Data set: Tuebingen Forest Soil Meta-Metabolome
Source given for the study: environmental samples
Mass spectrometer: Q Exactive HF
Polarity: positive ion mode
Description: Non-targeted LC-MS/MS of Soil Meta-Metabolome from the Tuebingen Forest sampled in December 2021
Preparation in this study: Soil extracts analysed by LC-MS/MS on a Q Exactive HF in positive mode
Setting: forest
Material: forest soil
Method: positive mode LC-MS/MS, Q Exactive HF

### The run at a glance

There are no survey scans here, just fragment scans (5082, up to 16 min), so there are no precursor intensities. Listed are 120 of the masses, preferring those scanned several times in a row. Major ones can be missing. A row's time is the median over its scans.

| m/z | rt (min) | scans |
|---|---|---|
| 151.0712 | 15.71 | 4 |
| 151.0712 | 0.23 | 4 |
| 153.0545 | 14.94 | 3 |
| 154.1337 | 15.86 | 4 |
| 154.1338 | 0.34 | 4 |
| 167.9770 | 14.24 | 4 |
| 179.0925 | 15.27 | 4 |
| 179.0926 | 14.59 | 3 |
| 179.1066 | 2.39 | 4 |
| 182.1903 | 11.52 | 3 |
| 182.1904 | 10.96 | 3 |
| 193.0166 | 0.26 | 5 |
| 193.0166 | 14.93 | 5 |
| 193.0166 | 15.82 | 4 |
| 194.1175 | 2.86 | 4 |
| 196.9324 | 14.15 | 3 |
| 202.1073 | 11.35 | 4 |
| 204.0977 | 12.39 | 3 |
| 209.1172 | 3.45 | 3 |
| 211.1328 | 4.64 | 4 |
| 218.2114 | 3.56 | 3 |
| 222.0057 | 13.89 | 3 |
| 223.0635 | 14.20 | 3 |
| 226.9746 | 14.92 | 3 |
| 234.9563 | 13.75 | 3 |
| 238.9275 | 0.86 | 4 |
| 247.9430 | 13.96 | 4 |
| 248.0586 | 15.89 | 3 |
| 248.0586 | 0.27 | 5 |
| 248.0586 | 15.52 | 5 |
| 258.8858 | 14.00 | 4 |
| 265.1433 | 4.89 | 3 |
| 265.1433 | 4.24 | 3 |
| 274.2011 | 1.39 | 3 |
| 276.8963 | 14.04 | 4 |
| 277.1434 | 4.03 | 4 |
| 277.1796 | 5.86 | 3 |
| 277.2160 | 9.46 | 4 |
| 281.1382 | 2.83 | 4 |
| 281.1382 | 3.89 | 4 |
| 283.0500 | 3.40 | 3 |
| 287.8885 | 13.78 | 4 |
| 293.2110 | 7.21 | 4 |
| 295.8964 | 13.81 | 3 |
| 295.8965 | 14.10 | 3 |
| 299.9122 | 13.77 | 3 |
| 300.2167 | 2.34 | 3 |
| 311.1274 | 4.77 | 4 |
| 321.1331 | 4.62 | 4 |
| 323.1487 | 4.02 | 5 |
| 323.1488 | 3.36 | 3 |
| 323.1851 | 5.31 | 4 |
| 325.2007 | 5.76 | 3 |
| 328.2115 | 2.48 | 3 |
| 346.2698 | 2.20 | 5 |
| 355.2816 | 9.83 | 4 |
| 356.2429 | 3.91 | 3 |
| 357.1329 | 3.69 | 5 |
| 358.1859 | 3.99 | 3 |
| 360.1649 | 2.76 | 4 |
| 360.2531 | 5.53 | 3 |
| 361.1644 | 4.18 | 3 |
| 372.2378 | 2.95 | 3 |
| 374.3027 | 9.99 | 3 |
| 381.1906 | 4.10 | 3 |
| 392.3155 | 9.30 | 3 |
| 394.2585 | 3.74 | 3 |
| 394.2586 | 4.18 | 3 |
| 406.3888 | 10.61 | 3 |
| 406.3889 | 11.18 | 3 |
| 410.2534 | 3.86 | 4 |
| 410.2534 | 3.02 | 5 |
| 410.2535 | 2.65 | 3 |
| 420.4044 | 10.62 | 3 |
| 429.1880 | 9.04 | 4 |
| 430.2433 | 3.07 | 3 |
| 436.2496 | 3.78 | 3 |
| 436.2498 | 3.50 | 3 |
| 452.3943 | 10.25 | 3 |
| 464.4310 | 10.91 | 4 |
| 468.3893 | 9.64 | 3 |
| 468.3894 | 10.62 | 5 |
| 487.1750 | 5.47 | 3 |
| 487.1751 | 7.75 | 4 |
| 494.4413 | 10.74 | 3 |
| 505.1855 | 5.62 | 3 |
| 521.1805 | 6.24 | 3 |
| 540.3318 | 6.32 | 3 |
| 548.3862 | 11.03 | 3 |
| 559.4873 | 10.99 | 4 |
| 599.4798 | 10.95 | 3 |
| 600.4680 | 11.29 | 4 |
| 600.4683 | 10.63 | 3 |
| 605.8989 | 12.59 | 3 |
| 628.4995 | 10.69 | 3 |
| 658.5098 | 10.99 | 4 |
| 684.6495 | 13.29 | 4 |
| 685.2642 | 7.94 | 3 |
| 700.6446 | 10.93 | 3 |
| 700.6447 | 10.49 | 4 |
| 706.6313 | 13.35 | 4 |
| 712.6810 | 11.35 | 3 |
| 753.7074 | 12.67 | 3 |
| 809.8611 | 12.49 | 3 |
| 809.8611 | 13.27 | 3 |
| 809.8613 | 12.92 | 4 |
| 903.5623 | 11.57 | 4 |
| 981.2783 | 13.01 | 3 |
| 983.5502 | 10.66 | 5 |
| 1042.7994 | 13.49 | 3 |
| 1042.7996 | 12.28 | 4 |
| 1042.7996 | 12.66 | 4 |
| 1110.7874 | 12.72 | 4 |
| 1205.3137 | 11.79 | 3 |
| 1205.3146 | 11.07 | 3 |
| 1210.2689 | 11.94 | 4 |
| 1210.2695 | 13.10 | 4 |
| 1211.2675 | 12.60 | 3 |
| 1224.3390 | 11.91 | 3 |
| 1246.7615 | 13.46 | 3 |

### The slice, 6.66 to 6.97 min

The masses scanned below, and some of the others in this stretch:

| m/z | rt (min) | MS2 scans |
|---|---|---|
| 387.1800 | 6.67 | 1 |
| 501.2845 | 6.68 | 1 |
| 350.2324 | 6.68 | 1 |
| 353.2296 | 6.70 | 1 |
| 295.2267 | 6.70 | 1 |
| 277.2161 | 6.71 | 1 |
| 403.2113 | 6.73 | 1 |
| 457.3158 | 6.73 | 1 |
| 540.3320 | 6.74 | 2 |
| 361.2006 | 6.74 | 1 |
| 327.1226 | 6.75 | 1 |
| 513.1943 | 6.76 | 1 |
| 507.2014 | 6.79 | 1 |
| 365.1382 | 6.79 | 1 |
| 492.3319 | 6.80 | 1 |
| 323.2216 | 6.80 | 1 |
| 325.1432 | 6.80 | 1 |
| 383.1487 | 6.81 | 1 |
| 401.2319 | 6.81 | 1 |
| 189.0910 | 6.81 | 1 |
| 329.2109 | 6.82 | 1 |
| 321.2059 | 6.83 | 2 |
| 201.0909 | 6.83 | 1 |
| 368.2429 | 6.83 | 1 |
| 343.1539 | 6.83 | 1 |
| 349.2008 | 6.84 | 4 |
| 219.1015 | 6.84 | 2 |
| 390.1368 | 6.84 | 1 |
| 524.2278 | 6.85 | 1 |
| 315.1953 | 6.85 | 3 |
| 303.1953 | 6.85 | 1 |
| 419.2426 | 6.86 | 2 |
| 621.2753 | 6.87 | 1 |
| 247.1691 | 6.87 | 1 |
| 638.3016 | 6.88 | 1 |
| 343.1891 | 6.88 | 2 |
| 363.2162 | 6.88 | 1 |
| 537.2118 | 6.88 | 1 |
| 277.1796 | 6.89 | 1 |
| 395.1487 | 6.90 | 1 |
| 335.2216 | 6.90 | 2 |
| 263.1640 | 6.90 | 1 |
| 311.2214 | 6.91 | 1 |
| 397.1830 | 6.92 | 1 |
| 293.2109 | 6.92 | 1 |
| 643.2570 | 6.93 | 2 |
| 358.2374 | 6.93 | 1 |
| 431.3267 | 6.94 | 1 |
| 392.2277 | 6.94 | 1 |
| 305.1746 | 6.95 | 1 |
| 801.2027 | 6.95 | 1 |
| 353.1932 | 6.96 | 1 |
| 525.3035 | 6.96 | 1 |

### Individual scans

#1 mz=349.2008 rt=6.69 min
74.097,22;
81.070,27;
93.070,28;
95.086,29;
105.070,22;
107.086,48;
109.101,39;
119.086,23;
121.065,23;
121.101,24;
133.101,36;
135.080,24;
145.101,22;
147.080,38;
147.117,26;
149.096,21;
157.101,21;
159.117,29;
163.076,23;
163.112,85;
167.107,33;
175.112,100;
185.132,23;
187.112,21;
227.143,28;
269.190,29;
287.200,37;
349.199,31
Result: Likely formula C20H28O5 ([M+H]+, ion C20H29O5+).
Peak formulas, by exact mass:
  81.070 C6H9+
  93.070 C7H9+
  95.086 C7H11+
  105.070 C8H9+
  107.086 C8H11+
  109.101 C8H13+
  119.086 C9H11+
  121.065 C8H9O+
  135.080 C9H11O+
  157.101 C12H13+
  163.076 C10H11O2+
  163.112 C11H15O+
  167.107 C10H15O2+
  175.112 C12H15O+
  185.132 C14H17+
  187.112 C13H15O+
  227.143 C16H19O+
  269.190 C19H25O+ (loss of CH4O4)
  349.199 C20H29O5+ precursor

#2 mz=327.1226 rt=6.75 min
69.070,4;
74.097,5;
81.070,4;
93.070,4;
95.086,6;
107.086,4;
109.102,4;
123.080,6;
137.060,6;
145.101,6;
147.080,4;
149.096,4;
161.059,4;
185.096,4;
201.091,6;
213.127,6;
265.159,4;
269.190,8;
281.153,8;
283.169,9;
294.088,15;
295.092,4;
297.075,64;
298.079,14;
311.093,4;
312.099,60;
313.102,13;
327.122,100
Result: Composition C19H19O5+; not identified further.
Peak formulas, by exact mass:
  69.070 C5H9+
  81.070 C6H9+
  93.070 C7H9+
  95.086 C7H11+
  107.086 C8H11+
  109.102 C8H13+
  123.080 C8H11O+
  137.060 C8H9O2+
  161.059 C10H9O2+
  185.096 C13H13O+
  201.091 C13H13O2+
  213.127 C15H17O+
  294.088 C18H14O4+•
  297.075 C17H13O5+ (loss of C2H6)
  311.093 C18H15O5+ (loss of CH4)
  312.099 C18H16O5+•
  327.122 C19H19O5+ precursor

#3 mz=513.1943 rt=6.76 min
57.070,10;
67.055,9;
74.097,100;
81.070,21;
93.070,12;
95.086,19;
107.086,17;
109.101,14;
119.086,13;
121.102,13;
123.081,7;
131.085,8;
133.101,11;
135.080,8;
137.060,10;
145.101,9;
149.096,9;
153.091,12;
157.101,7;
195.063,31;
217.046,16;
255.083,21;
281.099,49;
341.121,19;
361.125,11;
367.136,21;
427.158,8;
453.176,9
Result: Likely formula C22H34O12 ([M+Na]+, ion C22H34NaO12+). Class: Carboxylic acids and derivatives. This scan alone may not settle the call.
Ranked candidates for C22H34O12 [M+Na]+:
  CC(=O)OC(C)CC(=O)OC(C)CC(=O)OC(C)CC(=O)OC(C)CC(=O)OC(C)CC(=O)O (in silico), p=0.11
  none of these, p=0.89
Peak formulas, by exact mass:
  57.070 C4H9+
  67.055 C5H7+
  81.070 C6H9+
  93.070 C7H9+
  95.086 C7H11+
  107.086 C8H11+
  109.101 C8H13+
  119.086 C9H11+
  123.081 C8H11O+
  135.080 C9H11O+
  137.060 C8H9O2+
  153.091 C9H13O2+
  157.101 C12H13+
  195.063 C8H12NaO4+
  281.099 C12H18NaO6+
  341.121 C14H22NaO8+
  367.136 C16H24NaO8+
  427.158 C18H28NaO10+ (loss of C4H6O2)
  453.176 C22H29O10+

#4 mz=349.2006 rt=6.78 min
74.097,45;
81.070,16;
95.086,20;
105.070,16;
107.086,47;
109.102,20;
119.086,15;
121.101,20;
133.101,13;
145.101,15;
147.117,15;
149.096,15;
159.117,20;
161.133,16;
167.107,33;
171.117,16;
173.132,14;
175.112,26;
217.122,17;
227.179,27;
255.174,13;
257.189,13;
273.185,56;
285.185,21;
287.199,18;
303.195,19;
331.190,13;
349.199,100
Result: Losses from the precursor: H2O to 331.190, CH2O2 to 303.195, CH2O2 + H2O to 285.185. Low-mass fragments fit 173.132 C13H17+, 171.117 C13H15+, 161.133 C12H17+, 119.086 C9H11+, 109.102 C8H13+, 107.086 C8H11+, 105.070 C8H9+, 95.086 C7H11+, 81.070 C6H9+.

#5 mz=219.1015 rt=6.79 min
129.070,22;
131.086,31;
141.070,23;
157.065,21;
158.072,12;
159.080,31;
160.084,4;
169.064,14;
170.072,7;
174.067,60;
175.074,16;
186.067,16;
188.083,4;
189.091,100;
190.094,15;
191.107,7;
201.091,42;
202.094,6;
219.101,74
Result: Composition C13H15O3+; not identified further.
Peak formulas, by exact mass:
  129.070 C10H9+ (loss of C3H6O3)
  141.070 C11H9+ (loss of C2H6O3)
  157.065 C11H9O+ (loss of C2H6O2)
  158.072 C11H10O+•
  159.080 C11H11O+ (loss of C2H4O2)
  169.064 C12H9O+
  174.067 C11H10O2+•
  186.067 C12H10O2+•
  189.091 C12H13O2+ (loss of CH2O)
  191.107 C12H15O2+ (loss of CO)
  201.091 C13H13O2+ (loss of H2O)
  219.101 C13H15O3+ precursor

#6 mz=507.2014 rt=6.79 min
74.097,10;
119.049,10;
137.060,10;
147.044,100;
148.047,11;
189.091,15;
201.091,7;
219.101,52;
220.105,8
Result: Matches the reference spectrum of Lariciresinol p-coumarate. Formula C29H30O8, ion [M+H]+, structure COc1cc(CC2COC(c3ccc(O)c(OC)c3)C2COC(=O)C=Cc2ccc(O)cc2)ccc1O. Compound class: Furanoid lignans.
Peak formulas, by exact mass:
  119.049 C8H7O+ (piece *C=Cc1ccc(O)cc1)
  137.060 C8H9O2+ (piece *Cc1ccc(O)c(OC)c1)
  147.044 C9H7O2+ coumaroyl acylium
  189.091 C12H13O2+
  201.091 C13H13O2+
  219.101 C13H15O3+

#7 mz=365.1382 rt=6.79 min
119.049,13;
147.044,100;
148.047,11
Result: Tentative composition C22H21O5+.
Peak formulas, by exact mass:
  119.049 C8H7O+
  147.044 C9H7O2+

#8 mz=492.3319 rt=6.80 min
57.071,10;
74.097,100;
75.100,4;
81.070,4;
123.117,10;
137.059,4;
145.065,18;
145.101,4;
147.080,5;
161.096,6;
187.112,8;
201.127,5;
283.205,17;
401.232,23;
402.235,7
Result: Composition C28H46NO6+; not identified further.
Peak formulas, by exact mass:
  57.071 C4H9+
  81.070 C6H9+
  123.117 C9H15+
  137.059 C8H9O2+
  145.065 C10H9O+
  161.096 C11H13O+
  187.112 C13H15O+
  201.127 C14H17O+
  283.205 C20H27O+

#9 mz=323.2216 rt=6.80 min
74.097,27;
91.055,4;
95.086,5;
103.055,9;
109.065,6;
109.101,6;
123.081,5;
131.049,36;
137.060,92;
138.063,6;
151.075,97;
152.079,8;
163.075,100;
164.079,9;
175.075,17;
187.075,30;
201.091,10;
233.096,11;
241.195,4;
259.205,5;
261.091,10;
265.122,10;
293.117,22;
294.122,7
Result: Likely formula C19H30O4 ([M+H]+, ion C19H31O4+).
Ranked candidates for C19H30O4 [M+H]+:
  8-Gingerol, CCCCCCCC(O)CC(=O)CCc1ccc(O)c(OC)c1, p=0.10
  none of these, p=0.90
Peak formulas, by exact mass:
  91.055 C7H7+
  95.086 C7H11+
  103.055 C8H7+
  109.065 C7H9O+
  109.101 C8H13+
  123.081 C8H11O+
  131.049 C9H7O+
  137.060 C8H9O2+
  151.075 C9H11O2+
  163.075 C10H11O2+
  175.075 C11H11O2+
  241.195 C18H25+

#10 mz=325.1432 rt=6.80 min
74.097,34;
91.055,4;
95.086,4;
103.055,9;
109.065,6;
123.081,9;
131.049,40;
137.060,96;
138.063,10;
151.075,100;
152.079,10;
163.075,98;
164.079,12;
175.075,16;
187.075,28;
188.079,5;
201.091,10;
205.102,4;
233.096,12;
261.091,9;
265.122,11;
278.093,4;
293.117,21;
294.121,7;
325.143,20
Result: Composition C20H21O4+; not identified further.
Peak formulas, by exact mass:
  91.055 C7H7+
  95.086 C7H11+
  103.055 C8H7+
  109.065 C7H9O+
  123.081 C8H11O+
  131.049 C9H7O+
  137.060 C8H9O2+
  151.075 C9H11O2+
  163.075 C10H11O2+
  175.075 C11H11O2+
  187.075 C12H11O2+
  201.091 C13H13O2+
  205.102 C16H13+
  233.096 C17H13O+ (loss of C3H8O3)
  261.091 C18H13O2+
  265.122 C18H17O2+ (loss of C2H4O2)
  293.117 C19H17O3+ (loss of CH4O)
  325.143 C20H21O4+ precursor

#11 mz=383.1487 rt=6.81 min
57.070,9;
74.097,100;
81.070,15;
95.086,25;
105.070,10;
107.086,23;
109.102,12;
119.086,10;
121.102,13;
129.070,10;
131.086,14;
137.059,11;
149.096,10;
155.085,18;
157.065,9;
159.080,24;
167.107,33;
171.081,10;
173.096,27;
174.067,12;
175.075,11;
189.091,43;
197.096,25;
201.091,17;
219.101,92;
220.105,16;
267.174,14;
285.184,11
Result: Tentative composition C22H23O6+. This ion alone may not settle the call.
Peak formulas, by exact mass:
  57.070 C4H9+
  81.070 C6H9+
  95.086 C7H11+
  105.070 C8H9+
  107.086 C8H11+
  109.102 C8H13+
  119.086 C9H11+
  129.070 C10H9+
  137.059 C8H9O2+
  155.085 C12H11+
  157.065 C11H9O+
  159.080 C11H11O+
  167.107 C10H15O2+
  171.081 C12H11O+
  173.096 C12H13O+
  174.067 C11H10O2+•
  175.075 C11H11O2+
  189.091 C12H13O2+
  197.096 C14H13O+
  201.091 C13H13O2+
  219.101 C13H15O3+
  267.174 C19H23O+

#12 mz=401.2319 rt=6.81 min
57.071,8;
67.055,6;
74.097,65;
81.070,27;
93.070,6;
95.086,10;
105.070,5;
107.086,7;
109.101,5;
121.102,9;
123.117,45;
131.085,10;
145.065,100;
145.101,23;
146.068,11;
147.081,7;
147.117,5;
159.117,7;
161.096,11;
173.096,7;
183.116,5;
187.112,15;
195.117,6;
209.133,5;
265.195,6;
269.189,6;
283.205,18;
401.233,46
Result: Composition C24H33O5+; not identified further.
Peak formulas, by exact mass:
  57.071 C4H9+
  67.055 C5H7+
  81.070 C6H9+
  93.070 C7H9+
  95.086 C7H11+
  105.070 C8H9+
  107.086 C8H11+
  109.101 C8H13+
  123.117 C9H15+
  145.065 C10H9O+
  161.096 C11H13O+
  173.096 C12H13O+
  183.116 C14H15+
  187.112 C13H15O+
  195.117 C15H15+
  209.133 C16H17+
  265.195 C20H25+
  283.205 C20H27O+
  401.233 C24H33O5+ precursor

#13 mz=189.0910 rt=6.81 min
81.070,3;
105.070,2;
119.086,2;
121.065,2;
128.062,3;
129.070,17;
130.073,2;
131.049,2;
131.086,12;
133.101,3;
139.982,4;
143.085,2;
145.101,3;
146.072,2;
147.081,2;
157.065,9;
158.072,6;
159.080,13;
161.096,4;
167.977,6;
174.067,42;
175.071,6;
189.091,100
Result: Composition C12H13O2+; not identified further.
Peak formulas, by exact mass:
  81.070 C6H9+
  105.070 C8H9+ (loss of C4H4O2)
  119.086 C9H11+ (loss of C3H2O2)
  121.065 C8H9O+ (loss of C4H4O)
  129.070 C10H9+ (loss of C2H4O2)
  131.049 C9H7O+ (loss of C3H6O)
  143.085 C11H11+ (loss of CH2O2)
  157.065 C11H9O+ (loss of CH4O)
  158.072 C11H10O+•
  159.080 C11H11O+ (loss of CH2O)
  161.096 C11H13O+ (loss of CO)
  174.067 C11H10O2+•
  189.091 C12H13O2+ precursor

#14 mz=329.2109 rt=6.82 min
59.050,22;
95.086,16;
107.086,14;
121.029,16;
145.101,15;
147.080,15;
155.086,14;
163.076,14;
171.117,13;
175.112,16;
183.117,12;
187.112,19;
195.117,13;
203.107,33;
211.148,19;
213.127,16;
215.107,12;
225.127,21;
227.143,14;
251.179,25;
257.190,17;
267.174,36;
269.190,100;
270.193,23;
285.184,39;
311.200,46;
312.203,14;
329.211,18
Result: Likely formula C21H28O3 ([M+H]+, ion C21H29O3+).
Ranked candidates for C21H28O3 [M+H]+:
  methyl 7-oxodehydroabietate, COC(=O)C1(C)CCCC2(C)c3ccc(C(C)C)cc3C(=O)CC12, p=0.07
  C=C(C)c1cc(O)cc2c1CCC1C(C)(C(=O)OC)CCCC21C, p=0.03
  none of these, p=0.90
Peak formulas, by exact mass:
  59.050 C3H7O+
  95.086 C7H11+
  107.086 C8H11+
  121.029 C7H5O2+
  155.086 C12H11+
  163.076 C10H11O2+
  171.117 C13H15+
  175.112 C12H15O+
  183.117 C14H15+
  187.112 C13H15O+
  195.117 C15H15+
  203.107 C13H15O2+
  211.148 C16H19+
  213.127 C15H17O+
  215.107 C14H15O2+
  225.127 C16H17O+
  227.143 C16H19O+
  251.179 C19H23+ (loss of C2H6O3)
  257.190 C18H25O+ (loss of C3H4O2)
  267.174 C19H23O+ (loss of C2H6O2)
  269.190 C19H25O+ (loss of C2H4O2)
  285.184 C19H25O2+ (loss of C2H4O)
  311.200 C21H27O2+ (loss of H2O)
  329.211 C21H29O3+ precursor

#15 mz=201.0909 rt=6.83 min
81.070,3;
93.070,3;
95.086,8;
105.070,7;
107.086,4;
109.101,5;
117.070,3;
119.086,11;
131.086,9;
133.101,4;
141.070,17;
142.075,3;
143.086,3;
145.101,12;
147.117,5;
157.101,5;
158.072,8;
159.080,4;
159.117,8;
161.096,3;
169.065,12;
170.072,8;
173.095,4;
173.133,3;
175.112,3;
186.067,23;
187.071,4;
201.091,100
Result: Composition C13H13O2+; not identified further.
Peak formulas, by exact mass:
  81.070 C6H9+
  93.070 C7H9+
  105.070 C8H9+ (loss of C5H4O2)
  117.070 C9H9+ (loss of C4H4O2)
  119.086 C9H11+ (loss of C4H2O2)
  141.070 C11H9+ (loss of C2H4O2)
  143.086 C11H11+ (loss of C2H2O2)
  157.101 C12H13+ (loss of CO2)
  158.072 C11H10O+•
  159.080 C11H11O+ (loss of C2H2O)
  169.065 C12H9O+ (loss of CH4O)
  170.072 C12H10O+•
  173.095 C12H13O+ (loss of CO)
  186.067 C12H10O2+•
  201.091 C13H13O2+ precursor

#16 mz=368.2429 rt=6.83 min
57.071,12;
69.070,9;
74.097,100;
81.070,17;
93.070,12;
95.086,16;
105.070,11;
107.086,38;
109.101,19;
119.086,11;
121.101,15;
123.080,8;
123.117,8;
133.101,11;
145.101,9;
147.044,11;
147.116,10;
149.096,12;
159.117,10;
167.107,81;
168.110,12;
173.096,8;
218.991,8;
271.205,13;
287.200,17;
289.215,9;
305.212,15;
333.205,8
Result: Composition C20H34NO5+; not identified further. Class: Prenol lipids.
Peak formulas, by exact mass:
  57.071 C4H9+
  69.070 C5H9+
  81.070 C6H9+
  93.070 C7H9+
  95.086 C7H11+
  105.070 C8H9+
  107.086 C8H11+
  109.101 C8H13+
  119.086 C9H11+
  123.080 C8H11O+
  123.117 C9H15+
  147.044 C9H7O2+
  167.107 C10H15O2+
  173.096 C12H13O+
  271.205 C19H27O+
  287.200 C19H27O2+
  305.212 C19H29O3+ (loss of CH5NO2)

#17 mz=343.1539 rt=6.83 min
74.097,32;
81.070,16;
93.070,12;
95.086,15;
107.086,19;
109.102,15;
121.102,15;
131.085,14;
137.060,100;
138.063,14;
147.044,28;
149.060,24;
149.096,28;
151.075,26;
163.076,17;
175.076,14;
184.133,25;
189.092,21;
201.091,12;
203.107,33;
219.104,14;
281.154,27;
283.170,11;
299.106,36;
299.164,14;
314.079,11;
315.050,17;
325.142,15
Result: Composition C20H23O5+; not identified further.
Peak formulas, by exact mass:
  81.070 C6H9+
  93.070 C7H9+
  95.086 C7H11+
  107.086 C8H11+
  109.102 C8H13+
  137.060 C8H9O2+
  147.044 C9H7O2+
  149.060 C9H9O2+
  151.075 C9H11O2+
  163.076 C10H11O2+
  175.076 C11H11O2+
  189.092 C12H13O2+
  201.091 C13H13O2+
  203.107 C13H15O2+
  281.154 C19H21O2+ (loss of CH2O3)
  299.164 C19H23O3+ (loss of CO2)

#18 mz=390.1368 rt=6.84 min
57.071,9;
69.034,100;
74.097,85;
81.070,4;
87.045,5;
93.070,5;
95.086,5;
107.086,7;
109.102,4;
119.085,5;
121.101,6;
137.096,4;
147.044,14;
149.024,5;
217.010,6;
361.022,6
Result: Low-mass fragments fit 107.086 C8H11+, 95.086 C7H11+, 87.045 C4H7O2+, 74.097 C4H12N+, 69.034 C4H5O+. Candidate ion formulas, none certain: C14H25NNaO10+ 0.47; C20H24NO5S+ 0.45.

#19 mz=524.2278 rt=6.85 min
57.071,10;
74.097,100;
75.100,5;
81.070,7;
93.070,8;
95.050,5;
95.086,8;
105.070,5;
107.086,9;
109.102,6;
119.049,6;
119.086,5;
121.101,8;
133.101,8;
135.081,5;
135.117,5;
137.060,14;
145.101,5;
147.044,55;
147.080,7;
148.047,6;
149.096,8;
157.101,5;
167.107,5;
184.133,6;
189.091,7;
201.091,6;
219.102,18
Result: Comes out with scan 6, and together they fit one molecule, C29H30O8, as [M+H]+ there and [M+NH4]+ here. The ion is then C29H34NO8+.
Peak formulas, by exact mass:
  57.071 C4H9+
  81.070 C6H9+
  93.070 C7H9+
  95.050 C6H7O+
  95.086 C7H11+
  105.070 C8H9+
  107.086 C8H11+
  109.102 C8H13+
  119.049 C8H7O+
  119.086 C9H11+
  135.081 C9H11O+
  135.117 C10H15+
  137.060 C8H9O2+
  147.044 C9H7O2+
  157.101 C12H13+
  167.107 C10H15O2+
  184.133 C10H18NO2+
  189.091 C12H13O2+
  201.091 C13H13O2+
  219.102 C13H15O3+

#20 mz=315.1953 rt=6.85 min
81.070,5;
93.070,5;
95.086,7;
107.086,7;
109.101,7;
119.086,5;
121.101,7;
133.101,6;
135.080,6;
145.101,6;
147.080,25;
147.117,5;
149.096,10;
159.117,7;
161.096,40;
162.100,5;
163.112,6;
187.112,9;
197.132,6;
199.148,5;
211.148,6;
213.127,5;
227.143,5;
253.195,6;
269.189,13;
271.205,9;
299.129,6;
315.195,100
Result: Composition C20H27O3+; not identified further. Class: Prenol lipids.
Ranked candidates for C20H26O3 [M+H]+:
  C=CC1(C)C=C2CCC3C(C)(C(=O)O)CCCC3(C)C2=CC1=O (in silico), p=0.10
  12-Oxograndiflorenic acid, C=C1CC23CCC4C(C)(C(=O)O)CCCC4(C)C2=CC(=O)C1C3, p=0.10
  none of these, p=0.80
Peak formulas, by exact mass:
  81.070 C6H9+
  93.070 C7H9+
  95.086 C7H11+
  107.086 C8H11+
  109.101 C8H13+
  119.086 C9H11+
  135.080 C9H11O+
  161.096 C11H13O+
  163.112 C11H15O+
  187.112 C13H15O+
  197.132 C15H17+
  199.148 C15H19+
  211.148 C16H19+
  213.127 C15H17O+
  227.143 C16H19O+ (loss of C4H8O2)
  253.195 C19H25+ (loss of CH2O3)
  271.205 C19H27O+ (loss of CO2)
  315.195 C20H27O3+ precursor

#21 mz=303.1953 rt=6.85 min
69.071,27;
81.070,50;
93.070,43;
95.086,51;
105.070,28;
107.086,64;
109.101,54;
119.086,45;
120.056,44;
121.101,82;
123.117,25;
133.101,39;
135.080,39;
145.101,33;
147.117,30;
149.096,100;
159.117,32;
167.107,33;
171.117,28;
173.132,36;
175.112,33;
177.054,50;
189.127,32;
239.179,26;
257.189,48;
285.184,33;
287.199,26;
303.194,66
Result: Composition C19H27O3+; not identified further.
Peak formulas, by exact mass:
  69.071 C5H9+
  81.070 C6H9+
  93.070 C7H9+
  95.086 C7H11+
  105.070 C8H9+
  107.086 C8H11+
  109.101 C8H13+
  119.086 C9H11+
  123.117 C9H15+
  135.080 C9H11O+
  167.107 C10H15O2+
  171.117 C13H15+
  173.132 C13H17+
  175.112 C12H15O+
  177.054 C10H9O3+
  189.127 C13H17O+
  239.179 C18H23+ (loss of CH2O2 + H2O)
  303.194 C19H27O3+ precursor

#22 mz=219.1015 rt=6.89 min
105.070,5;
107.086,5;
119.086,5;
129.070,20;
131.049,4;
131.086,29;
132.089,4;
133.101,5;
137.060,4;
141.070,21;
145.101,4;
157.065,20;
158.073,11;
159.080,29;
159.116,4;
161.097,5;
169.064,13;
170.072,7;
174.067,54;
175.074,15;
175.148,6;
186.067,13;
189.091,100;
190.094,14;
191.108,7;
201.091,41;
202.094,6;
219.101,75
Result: Composition C13H15O3+; not identified further.
Peak formulas, by exact mass:
  105.070 C8H9+
  107.086 C8H11+
  119.086 C9H11+
  129.070 C10H9+ (loss of C3H6O3)
  131.049 C9H7O+ (loss of C4H8O2)
  137.060 C8H9O2+ (loss of C5H6O)
  141.070 C11H9+ (loss of C2H6O3)
  157.065 C11H9O+ (loss of C2H6O2)
  158.073 C11H10O+•
  159.080 C11H11O+ (loss of C2H4O2)
  161.097 C11H13O+ (loss of C2H2O2)
  169.064 C12H9O+
  174.067 C11H10O2+•
  186.067 C12H10O2+•
  189.091 C12H13O2+ (loss of CH2O)
  191.108 C12H15O2+ (loss of CO)
  201.091 C13H13O2+ (loss of H2O)
  219.101 C13H15O3+ precursor

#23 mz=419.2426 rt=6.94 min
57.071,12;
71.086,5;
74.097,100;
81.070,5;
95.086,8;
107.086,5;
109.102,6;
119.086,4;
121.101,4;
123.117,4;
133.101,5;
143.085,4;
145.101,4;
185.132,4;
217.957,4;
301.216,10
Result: Tentative composition C24H35O6+. This ion alone may not settle the call. Much of the strong signal is not assigned to this ion.

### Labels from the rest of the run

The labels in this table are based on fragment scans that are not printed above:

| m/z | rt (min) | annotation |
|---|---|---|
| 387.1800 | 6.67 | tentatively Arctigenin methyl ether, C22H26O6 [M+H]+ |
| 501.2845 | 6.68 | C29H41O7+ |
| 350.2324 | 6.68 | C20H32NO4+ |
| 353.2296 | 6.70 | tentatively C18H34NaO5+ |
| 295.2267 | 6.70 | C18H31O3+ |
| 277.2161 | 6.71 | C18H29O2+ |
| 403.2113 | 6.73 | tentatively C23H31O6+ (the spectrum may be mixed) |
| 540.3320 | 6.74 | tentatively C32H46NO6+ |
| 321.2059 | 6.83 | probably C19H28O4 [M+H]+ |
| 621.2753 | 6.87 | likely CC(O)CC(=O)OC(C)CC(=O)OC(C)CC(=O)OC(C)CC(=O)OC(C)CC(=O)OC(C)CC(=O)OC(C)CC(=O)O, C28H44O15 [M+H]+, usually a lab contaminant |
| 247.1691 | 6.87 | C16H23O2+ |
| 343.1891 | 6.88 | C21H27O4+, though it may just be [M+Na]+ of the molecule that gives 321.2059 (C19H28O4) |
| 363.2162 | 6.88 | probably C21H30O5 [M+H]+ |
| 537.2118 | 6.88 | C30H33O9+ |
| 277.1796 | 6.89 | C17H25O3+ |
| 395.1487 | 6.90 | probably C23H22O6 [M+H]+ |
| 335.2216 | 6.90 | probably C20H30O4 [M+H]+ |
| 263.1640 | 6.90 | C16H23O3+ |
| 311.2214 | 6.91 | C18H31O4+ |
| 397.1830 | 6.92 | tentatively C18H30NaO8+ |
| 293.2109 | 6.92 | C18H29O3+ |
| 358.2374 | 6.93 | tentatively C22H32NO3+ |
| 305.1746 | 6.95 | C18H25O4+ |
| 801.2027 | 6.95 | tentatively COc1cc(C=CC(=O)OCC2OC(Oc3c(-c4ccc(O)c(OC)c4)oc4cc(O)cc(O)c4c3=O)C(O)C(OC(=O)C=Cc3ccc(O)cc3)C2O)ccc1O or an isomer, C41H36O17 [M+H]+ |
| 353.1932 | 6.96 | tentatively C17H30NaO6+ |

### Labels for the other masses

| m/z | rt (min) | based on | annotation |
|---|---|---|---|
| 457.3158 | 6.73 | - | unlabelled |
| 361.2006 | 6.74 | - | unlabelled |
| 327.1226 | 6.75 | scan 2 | C19H19O5+ |
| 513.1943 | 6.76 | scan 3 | probably C22H34O12 [M+Na]+ |
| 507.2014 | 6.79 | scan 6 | putatively Lariciresinol p-coumarate, C29H30O8 [M+H]+ |
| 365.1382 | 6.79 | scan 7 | tentatively C22H21O5+ |
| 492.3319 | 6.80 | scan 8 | C28H46NO6+ |
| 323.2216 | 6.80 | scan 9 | probably C19H30O4 [M+H]+ |
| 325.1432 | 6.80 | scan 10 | C20H21O4+ |
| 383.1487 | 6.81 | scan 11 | tentatively C22H23O6+ |
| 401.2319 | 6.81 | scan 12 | C24H33O5+ |
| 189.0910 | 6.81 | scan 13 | C12H13O2+ |
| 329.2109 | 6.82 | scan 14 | probably C21H28O3 [M+H]+ |
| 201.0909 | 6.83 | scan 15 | C13H13O2+ |
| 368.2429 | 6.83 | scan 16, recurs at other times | C20H34NO5+ (perhaps background, or a peak's tail) |
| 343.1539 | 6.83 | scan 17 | C20H23O5+ |
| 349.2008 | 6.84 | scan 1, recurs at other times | probably C20H28O5 [M+H]+ (perhaps background, or a peak's tail) |
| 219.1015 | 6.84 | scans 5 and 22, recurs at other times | C13H15O3+ (perhaps background, or a peak's tail) |
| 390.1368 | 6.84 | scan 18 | unlabelled |
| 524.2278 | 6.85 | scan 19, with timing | probably [M+NH4]+ of the molecule that gives 507.2014 (putatively Lariciresinol p-coumarate) |
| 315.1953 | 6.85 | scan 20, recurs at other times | C20H27O3+ (perhaps background, or a peak's tail) |
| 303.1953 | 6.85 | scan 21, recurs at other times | C19H27O3+ (perhaps background, or a peak's tail) |
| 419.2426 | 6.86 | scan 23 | tentatively C24H35O6+ (the spectrum may be mixed) |
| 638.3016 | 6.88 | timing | probably [M+NH4]+ of the molecule that gives 621.2753 (C28H44O15), usually a lab contaminant |
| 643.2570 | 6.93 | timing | probably [M+Na]+ of the molecule that gives 621.2753 (C28H44O15), usually a lab contaminant |
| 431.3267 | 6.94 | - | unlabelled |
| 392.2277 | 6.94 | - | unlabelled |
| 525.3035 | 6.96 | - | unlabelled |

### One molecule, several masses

- At 6.79 min, 2 masses probably come from one molecule, putatively Lariciresinol p-coumarate (C29H30O8): 507.2014 [M+H]+ and 524.2278 [M+NH4]+.
- At 6.87 min, 3 masses probably come from one molecule, likely CC(O)CC(=O)OC(C)CC(=O)OC(C)CC(=O)OC(C)CC(=O)OC(C)CC(=O)OC(C)CC(=O)OC(C)CC(=O)O (C28H44O15), usually a lab contaminant: 621.2753 [M+H]+, 643.2570 [M+Na]+ and 638.3016 [M+NH4]+.